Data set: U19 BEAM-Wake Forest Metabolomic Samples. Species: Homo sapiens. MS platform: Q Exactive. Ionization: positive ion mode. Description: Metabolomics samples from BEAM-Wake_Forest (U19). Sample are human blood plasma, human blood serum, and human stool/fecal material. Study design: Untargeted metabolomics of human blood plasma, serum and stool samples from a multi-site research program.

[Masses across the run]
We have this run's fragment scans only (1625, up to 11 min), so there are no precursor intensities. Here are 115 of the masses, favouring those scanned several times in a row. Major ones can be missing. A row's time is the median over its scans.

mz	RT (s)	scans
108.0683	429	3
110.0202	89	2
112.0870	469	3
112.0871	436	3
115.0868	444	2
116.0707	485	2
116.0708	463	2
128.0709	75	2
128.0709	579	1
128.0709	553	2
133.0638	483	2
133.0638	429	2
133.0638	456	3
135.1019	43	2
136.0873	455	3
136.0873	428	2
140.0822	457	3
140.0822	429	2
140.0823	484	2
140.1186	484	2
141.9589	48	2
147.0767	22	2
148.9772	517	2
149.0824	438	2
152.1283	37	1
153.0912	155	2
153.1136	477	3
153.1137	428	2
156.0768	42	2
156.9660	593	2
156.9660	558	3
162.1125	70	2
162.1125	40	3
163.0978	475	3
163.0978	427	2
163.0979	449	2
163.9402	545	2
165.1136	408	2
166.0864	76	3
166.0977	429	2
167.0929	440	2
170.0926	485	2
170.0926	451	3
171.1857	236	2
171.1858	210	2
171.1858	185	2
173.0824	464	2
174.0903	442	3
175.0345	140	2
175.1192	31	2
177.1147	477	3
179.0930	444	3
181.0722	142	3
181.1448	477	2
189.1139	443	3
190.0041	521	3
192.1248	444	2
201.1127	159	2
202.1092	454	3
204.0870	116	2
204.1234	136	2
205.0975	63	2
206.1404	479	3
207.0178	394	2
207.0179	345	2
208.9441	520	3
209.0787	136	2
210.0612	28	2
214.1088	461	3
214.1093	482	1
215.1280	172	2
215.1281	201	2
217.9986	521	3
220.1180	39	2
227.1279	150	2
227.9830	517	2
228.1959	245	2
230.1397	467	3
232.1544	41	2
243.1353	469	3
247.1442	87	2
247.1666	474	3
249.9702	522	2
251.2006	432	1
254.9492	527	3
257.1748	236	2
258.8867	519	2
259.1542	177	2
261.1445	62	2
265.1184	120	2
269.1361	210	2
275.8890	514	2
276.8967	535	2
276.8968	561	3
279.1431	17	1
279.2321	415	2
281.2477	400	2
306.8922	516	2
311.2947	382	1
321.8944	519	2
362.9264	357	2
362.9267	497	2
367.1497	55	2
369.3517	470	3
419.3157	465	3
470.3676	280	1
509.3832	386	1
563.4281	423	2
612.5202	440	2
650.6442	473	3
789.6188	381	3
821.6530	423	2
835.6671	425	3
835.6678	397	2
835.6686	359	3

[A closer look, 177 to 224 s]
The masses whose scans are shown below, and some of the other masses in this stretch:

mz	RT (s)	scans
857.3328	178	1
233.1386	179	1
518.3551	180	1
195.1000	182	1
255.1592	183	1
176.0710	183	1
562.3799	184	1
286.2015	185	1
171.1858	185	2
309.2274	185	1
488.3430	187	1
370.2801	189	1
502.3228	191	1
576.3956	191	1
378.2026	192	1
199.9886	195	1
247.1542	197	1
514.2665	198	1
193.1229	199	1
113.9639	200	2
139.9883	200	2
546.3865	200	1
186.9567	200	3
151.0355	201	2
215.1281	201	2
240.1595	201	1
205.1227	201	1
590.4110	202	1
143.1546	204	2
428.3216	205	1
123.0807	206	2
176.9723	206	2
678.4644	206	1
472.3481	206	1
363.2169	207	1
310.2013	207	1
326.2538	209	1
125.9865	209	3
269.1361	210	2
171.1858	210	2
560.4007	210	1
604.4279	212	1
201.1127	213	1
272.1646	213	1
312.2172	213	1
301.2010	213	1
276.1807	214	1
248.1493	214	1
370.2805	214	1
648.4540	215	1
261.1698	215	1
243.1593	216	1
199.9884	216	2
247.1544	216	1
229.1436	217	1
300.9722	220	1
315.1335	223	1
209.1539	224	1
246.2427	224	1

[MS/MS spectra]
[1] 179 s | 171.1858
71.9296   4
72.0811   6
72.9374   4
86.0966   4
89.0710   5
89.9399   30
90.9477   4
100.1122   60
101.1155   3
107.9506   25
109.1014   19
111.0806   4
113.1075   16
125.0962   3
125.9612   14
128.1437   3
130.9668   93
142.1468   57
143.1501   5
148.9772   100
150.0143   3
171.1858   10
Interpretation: Ion formula C10H23N2+; adduct and structure open. This scan alone may not settle the call. Some main peaks are unassigned, so the spectrum may be mixed.

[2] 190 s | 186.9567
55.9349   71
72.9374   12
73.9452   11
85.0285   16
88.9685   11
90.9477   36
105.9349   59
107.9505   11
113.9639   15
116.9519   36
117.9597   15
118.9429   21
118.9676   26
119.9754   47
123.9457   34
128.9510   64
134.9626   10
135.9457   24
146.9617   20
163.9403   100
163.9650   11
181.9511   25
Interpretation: Likely inorganic or metal-containing ion. Estimated probability 0.80.

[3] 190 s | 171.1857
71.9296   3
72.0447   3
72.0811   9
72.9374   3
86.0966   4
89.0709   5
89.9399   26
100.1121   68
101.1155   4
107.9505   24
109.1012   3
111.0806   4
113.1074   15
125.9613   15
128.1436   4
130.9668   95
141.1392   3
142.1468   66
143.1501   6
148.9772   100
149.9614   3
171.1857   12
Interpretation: Ion formula C10H23N2+; adduct and structure open. This scan alone may not settle the call. Some main peaks are unassigned, so the spectrum may be mixed.

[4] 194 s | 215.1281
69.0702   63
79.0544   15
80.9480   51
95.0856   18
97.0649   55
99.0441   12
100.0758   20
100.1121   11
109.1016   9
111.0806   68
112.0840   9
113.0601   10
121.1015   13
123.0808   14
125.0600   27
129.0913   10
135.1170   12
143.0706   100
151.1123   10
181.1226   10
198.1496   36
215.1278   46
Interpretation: Likely formula C11H18O4 ([M+H]+, ion C11H19O4+). Estimated probability 0.76.
Annotated peaks:
215.1278: precursor
151.1123: C10H15O+ (loss of CH2O2 + H2O)
143.0706: C7H11O3+ (loss of C4H8O)
135.1170: C10H15+ (loss of CH4O4)
129.0913: C7H13O2+ (loss of C4H6O2)
125.0600: C7H9O2+ (loss of C4H10O2)
123.0808: C8H11O+ (loss of C3H8O3)
121.1015: C9H13+ (loss of C2H6O4)
113.0601: C6H9O2+
111.0806: C7H11O+
109.1016: C8H13+
99.0441: C5H7O2+
97.0649: C6H9O+
95.0856: C7H11+
79.0544: C6H7+
69.0702: C5H9+

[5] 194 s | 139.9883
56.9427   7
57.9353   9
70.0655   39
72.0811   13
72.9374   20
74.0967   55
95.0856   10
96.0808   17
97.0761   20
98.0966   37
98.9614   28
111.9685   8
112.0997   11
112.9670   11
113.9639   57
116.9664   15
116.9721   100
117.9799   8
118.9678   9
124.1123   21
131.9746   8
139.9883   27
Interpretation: Likely inorganic or metal-containing ion. Estimated probability 0.80.

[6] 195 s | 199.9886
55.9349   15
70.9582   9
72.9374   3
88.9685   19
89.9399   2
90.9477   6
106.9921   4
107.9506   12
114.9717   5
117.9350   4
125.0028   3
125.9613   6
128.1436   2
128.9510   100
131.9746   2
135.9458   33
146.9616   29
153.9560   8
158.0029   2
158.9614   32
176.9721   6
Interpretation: Likely inorganic or metal-containing ion. Estimated probability 0.80.

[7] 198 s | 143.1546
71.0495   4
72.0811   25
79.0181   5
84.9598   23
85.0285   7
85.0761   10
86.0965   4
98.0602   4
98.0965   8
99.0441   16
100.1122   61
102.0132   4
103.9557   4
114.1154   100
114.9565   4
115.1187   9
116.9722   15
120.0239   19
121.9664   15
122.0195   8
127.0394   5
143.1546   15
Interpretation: Likely formula C8H18N2 ([M+H]+, ion C8H19N2+). Estimated probability 0.85.
Annotated peaks:
143.1546: precursor
100.1122: C6H14N+ (loss of C2H5N)
98.0965: C6H12N+ (loss of C2H7N)
85.0761: C4H9N2+ (loss of C4H10)
72.0811: C4H10N+ (loss of C4H9N)

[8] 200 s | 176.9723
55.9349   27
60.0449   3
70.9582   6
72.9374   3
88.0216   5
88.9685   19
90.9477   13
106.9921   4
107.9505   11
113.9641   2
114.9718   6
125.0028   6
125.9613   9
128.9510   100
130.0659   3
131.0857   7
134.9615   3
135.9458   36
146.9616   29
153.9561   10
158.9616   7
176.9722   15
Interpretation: Likely inorganic or metal-containing ion. Estimated probability 0.80.

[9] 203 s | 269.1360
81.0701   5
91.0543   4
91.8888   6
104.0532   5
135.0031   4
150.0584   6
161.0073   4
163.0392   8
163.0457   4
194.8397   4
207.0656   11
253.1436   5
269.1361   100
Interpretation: Ion formula C12H22NaO5+; adduct and structure open. Another ion of the same compound would help confirm this.

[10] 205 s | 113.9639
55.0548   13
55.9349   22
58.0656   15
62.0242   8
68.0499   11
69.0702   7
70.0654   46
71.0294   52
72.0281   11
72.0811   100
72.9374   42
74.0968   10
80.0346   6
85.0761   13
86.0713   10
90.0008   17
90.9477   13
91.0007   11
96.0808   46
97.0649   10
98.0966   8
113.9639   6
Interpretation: Probably not a sample metabolite as such: iron adduct ion, FeC2H4NO+. This scan alone may not settle the call. Estimated probability 0.95.

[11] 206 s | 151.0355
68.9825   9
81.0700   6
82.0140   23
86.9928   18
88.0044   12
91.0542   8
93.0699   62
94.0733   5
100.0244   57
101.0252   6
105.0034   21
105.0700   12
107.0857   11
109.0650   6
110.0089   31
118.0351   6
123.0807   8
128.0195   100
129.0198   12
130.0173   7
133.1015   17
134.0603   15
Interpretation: Probably not a sample metabolite as such: magnesium adduct ion, MgC5H7N2O2+. Estimated probability 0.79.

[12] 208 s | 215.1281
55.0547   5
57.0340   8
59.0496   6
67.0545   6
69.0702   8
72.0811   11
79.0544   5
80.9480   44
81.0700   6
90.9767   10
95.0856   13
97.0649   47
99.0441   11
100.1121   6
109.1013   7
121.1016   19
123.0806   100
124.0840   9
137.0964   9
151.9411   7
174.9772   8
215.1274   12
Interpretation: Likely formula C11H18O4 ([M+H]+, ion C11H19O4+). Estimated probability 0.81.
Annotated peaks:
215.1274: precursor
137.0964: C9H13O+ (loss of C2H6O3)
123.0806: C8H11O+ (loss of C3H8O3)
121.1016: C9H13+ (loss of C2H6O4)
109.1013: C8H13+
99.0441: C5H7O2+
97.0649: C6H9O+
95.0856: C7H11+
81.0700: C6H9+
79.0544: C6H7+
69.0702: C5H9+
67.0545: C5H7+
59.0496: C3H7O+
57.0340: C3H5O+
55.0547: C4H7+
Chance of each structure for C11H18O4 [M+H]+:
COC1OC2(C)CC3CCCCC31OO2 (13%)
not listed (87%)

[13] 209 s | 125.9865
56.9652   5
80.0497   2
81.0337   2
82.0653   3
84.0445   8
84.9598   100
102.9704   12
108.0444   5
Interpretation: Probably not a sample metabolite as such: calcium adduct ion, CaC3H4NO2+. Estimated probability 0.65.

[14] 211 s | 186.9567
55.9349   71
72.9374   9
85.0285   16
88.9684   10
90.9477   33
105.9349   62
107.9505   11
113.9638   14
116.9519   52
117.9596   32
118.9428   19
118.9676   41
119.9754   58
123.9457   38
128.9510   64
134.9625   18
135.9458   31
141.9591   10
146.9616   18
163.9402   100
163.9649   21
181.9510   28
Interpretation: Likely inorganic or metal-containing ion. Estimated probability 0.80.

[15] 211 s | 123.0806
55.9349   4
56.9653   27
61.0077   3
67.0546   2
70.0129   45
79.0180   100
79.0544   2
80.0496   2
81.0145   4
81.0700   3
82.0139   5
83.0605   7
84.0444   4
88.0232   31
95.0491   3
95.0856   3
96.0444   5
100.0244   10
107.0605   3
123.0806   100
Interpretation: Likely formula C8H10O ([M+H]+, ion C8H11O+).

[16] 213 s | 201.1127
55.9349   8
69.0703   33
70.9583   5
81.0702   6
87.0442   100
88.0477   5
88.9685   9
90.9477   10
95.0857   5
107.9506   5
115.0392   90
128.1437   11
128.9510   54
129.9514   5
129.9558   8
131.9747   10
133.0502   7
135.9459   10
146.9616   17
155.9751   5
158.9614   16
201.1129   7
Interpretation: Ion formula probably C10H17O4+. Estimated probability 0.52.
Annotated peaks:
201.1129: precursor
133.0502: C5H9O4+ (loss of C5H8)
115.0392: C5H7O3+ (loss of C5H10O)
95.0857: C7H11+
87.0442: C4H7O2+
81.0702: C6H9+
69.0703: C5H9+
Chance of each structure for C10H16O4 [M+H]+:
1,7-dioxacyclododecane-2,6-dione, O=C1CCCC(=O)OCCCCCO1 (17%)
not listed (83%)

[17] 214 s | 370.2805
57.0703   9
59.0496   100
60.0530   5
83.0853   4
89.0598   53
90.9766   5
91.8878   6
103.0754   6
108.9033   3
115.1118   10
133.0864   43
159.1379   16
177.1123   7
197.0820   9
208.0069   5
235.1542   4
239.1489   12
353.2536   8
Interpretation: Likely formula C17H36O7 ([M+NH4]+, ion C17H40NO7+). Estimated probability 0.92. Class: Organooxygen compounds. This scan alone may not settle the call.
Annotated peaks:
353.2536: C17H37O7+ (loss of NH3)
239.1489: C10H23O6+
177.1123: C8H17O4+
159.1379: C9H19O2+
133.0864: C6H13O3+
115.1118: C7H15O+
103.0754: C5H11O2+
89.0598: C4H9O2+
59.0496: C3H7O+
57.0703: C4H9+

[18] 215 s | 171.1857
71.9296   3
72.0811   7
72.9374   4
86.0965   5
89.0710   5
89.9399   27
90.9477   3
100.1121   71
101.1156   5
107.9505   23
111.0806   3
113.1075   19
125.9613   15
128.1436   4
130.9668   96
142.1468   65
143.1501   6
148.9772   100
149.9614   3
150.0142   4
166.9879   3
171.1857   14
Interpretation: Ion formula C10H23N2+; adduct and structure open. This scan alone may not settle the call. Some main peaks are unassigned, so the spectrum may be mixed.

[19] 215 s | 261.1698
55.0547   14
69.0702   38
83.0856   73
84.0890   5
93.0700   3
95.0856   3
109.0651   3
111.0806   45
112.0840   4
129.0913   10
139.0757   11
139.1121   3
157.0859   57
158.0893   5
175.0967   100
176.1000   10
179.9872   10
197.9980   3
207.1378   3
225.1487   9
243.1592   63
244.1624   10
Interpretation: Likely formula C13H24O5 ([M+H]+, ion C13H25O5+). Estimated probability 0.99. Class: Hydroxy acids and derivatives.
Annotated peaks:
243.1592: C13H23O4+ (loss of H2O)
225.1487: C13H21O3+ (loss of 2 H2O)
175.0967: C8H15O4+ (loss of C5H10O)
157.0859: C8H13O3+
139.0757: C8H11O2+
129.0913: C7H13O2+
111.0806: C7H11O+
83.0856: C6H11+
69.0702: C5H9+
55.0547: C4H7+
Chance of each structure for C13H24O5 [M+H]+:
CC(C)(CO)COC(=O)CCCCCCC(=O)O (in silico) (12%)
8-(5-hydroxypentoxy)-8-oxooctanoic acid, O=C(O)CCCCCCC(=O)OCCCCCO (6%)
not listed (82%)

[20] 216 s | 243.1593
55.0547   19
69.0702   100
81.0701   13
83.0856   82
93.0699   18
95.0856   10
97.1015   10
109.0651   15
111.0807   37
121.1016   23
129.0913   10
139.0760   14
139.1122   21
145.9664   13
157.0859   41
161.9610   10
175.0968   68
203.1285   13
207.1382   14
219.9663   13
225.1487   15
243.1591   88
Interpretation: Appears at about the same time as scan 19, and together they fit one molecule, C13H24O5, as [M+H]+ there and [M+H-H2O]+ here. That would make the ion C13H23O4+.
Annotated peaks:
243.1591: precursor
225.1487: C13H21O3+ (loss of H2O)
207.1382: C13H19O2+ (loss of 2 H2O)
203.1285: C10H19O4+ (loss of C3H4)
175.0968: C8H15O4+ (loss of C5H8)
157.0859: C8H13O3+ (loss of C5H10O)
139.1122: C9H15O+
139.0760: C8H11O2+
129.0913: C7H13O2+
121.1016: C9H13+
111.0807: C7H11O+
109.0651: C7H9O+
97.1015: C7H13+
95.0856: C7H11+
93.0699: C7H9+
83.0856: C6H11+
81.0701: C6H9+
69.0702: C5H9+
55.0547: C4H7+

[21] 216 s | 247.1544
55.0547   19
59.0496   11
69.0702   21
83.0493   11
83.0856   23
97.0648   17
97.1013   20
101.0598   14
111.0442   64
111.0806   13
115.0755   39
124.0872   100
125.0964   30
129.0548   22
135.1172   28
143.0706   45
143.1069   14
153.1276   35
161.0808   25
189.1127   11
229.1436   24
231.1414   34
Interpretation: Ion formula probably C12H23O5+. Estimated probability 0.64.
Annotated peaks:
229.1436: C12H21O4+ (loss of H2O)
189.1127: C9H17O4+ (loss of C3H6O)
161.0808: C7H13O4+ (loss of C5H10O)
153.1276: C10H17O+ (loss of C2H6O4)
143.1069: C8H15O2+
143.0706: C7H11O3+
135.1172: C10H15+
129.0548: C6H9O3+
125.0964: C8H13O+
115.0755: C6H11O2+
111.0806: C7H11O+
111.0442: C6H7O2+
101.0598: C5H9O2+
97.1013: C7H13+
97.0648: C6H9O+
83.0856: C6H11+
83.0493: C5H7O+
69.0702: C5H9+
59.0496: C3H7O+
55.0547: C4H7+
Chance of each structure for C12H22O5 [M+H]+:
CC1CCCC2(O1)OC(CCO)CC(O)C2O (22%)
6-O-(5-hydroxypentyl) 1-O-methyl hexanedioate, COC(=O)CCCCC(=O)OCCCCCO (7%)
not listed (71%)

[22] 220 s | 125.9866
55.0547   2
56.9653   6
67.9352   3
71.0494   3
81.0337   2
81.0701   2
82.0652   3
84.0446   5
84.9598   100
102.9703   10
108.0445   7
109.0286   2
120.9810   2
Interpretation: Probably not a sample metabolite as such: calcium adduct ion, CaC3H4NO2+. Estimated probability 0.65.

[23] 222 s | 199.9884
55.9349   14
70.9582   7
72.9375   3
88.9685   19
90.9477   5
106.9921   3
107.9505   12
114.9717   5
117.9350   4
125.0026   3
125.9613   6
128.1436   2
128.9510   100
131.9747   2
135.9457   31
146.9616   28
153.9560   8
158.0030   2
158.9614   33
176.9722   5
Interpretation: Likely inorganic or metal-containing ion. Estimated probability 0.80.

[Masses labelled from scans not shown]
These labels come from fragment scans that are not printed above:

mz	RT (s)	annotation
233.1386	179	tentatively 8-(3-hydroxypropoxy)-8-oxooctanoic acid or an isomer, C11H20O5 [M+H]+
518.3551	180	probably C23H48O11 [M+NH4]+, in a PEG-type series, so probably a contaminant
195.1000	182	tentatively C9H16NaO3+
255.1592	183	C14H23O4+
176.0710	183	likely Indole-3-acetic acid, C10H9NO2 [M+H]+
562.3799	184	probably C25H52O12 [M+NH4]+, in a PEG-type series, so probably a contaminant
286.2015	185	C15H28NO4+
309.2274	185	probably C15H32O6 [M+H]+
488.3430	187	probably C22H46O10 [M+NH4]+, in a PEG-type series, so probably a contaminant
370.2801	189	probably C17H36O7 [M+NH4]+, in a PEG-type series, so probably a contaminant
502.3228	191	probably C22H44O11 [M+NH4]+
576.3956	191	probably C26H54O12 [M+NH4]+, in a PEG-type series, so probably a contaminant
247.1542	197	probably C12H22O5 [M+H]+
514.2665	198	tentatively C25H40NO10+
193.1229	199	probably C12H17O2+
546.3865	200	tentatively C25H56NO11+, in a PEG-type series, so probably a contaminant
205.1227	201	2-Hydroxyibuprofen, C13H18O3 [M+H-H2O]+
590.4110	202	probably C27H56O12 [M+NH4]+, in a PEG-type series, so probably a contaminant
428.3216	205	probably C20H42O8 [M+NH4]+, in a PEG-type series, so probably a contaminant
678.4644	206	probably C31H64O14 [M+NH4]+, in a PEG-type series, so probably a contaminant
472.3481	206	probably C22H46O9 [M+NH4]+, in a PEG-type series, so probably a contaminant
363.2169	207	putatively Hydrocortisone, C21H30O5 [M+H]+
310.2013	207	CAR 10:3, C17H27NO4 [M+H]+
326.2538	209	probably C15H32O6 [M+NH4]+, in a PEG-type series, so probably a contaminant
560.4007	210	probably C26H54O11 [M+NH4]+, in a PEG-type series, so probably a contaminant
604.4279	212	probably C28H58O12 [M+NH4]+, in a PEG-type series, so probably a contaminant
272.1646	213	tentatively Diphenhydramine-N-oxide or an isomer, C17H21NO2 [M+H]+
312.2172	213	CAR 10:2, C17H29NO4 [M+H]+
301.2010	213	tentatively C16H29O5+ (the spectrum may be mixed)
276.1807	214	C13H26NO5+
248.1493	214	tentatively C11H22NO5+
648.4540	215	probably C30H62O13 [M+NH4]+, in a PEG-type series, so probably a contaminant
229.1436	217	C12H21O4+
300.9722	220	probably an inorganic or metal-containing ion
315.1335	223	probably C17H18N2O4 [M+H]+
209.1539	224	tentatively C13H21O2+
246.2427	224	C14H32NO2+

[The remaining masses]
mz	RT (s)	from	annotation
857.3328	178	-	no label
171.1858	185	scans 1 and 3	probably C10H23N2+ (the spectrum may be mixed)
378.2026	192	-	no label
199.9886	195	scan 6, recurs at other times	probably an inorganic or metal-containing ion (perhaps background, or a peak's tail)
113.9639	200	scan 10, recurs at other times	probably an iron adduct ion (perhaps background, or a peak's tail)
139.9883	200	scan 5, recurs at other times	probably an inorganic or metal-containing ion (perhaps background, or a peak's tail)
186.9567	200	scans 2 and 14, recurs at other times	probably an inorganic or metal-containing ion (perhaps background, or a peak's tail)
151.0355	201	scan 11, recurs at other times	probably a magnesium adduct ion (perhaps background, or a peak's tail)
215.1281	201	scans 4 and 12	probably C11H18O4 [M+H]+
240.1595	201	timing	probably [M+NH4]+ of the molecule that gives 205.1227 (2-Hydroxyibuprofen)
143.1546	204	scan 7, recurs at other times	probably C8H18N2 [M+H]+ (perhaps background, or a peak's tail)
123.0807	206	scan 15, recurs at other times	probably C8H10O [M+H]+ (perhaps background, or a peak's tail)
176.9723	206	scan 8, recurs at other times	probably an inorganic or metal-containing ion (perhaps background, or a peak's tail)
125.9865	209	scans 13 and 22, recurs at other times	probably a calcium adduct ion (perhaps background, or a peak's tail)
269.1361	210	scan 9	probably C12H22NaO5+
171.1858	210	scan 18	probably C10H23N2+ (the spectrum may be mixed)
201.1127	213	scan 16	tentatively C10H17O4+
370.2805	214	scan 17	probably C17H36O7 [M+NH4]+, in a PEG-type series, so probably a contaminant
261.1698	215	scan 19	probably C13H24O5 [M+H]+
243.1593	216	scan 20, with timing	probably [M+H-H2O]+ of the molecule that gives 261.1698 (C13H24O5)
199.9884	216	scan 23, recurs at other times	probably an inorganic or metal-containing ion (perhaps background, or a peak's tail)
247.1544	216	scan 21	tentatively C12H23O5+

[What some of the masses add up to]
- At 201 s, 2 masses probably come from one molecule, 2-Hydroxyibuprofen (C13H18O3): 205.1227 [M+H-H2O]+ and 240.1595 [M+NH4]+.
- At 215 s, 2 masses probably come from one molecule, C13H24O5: 261.1698 [M+H]+ and 243.1593 [M+H-H2O]+.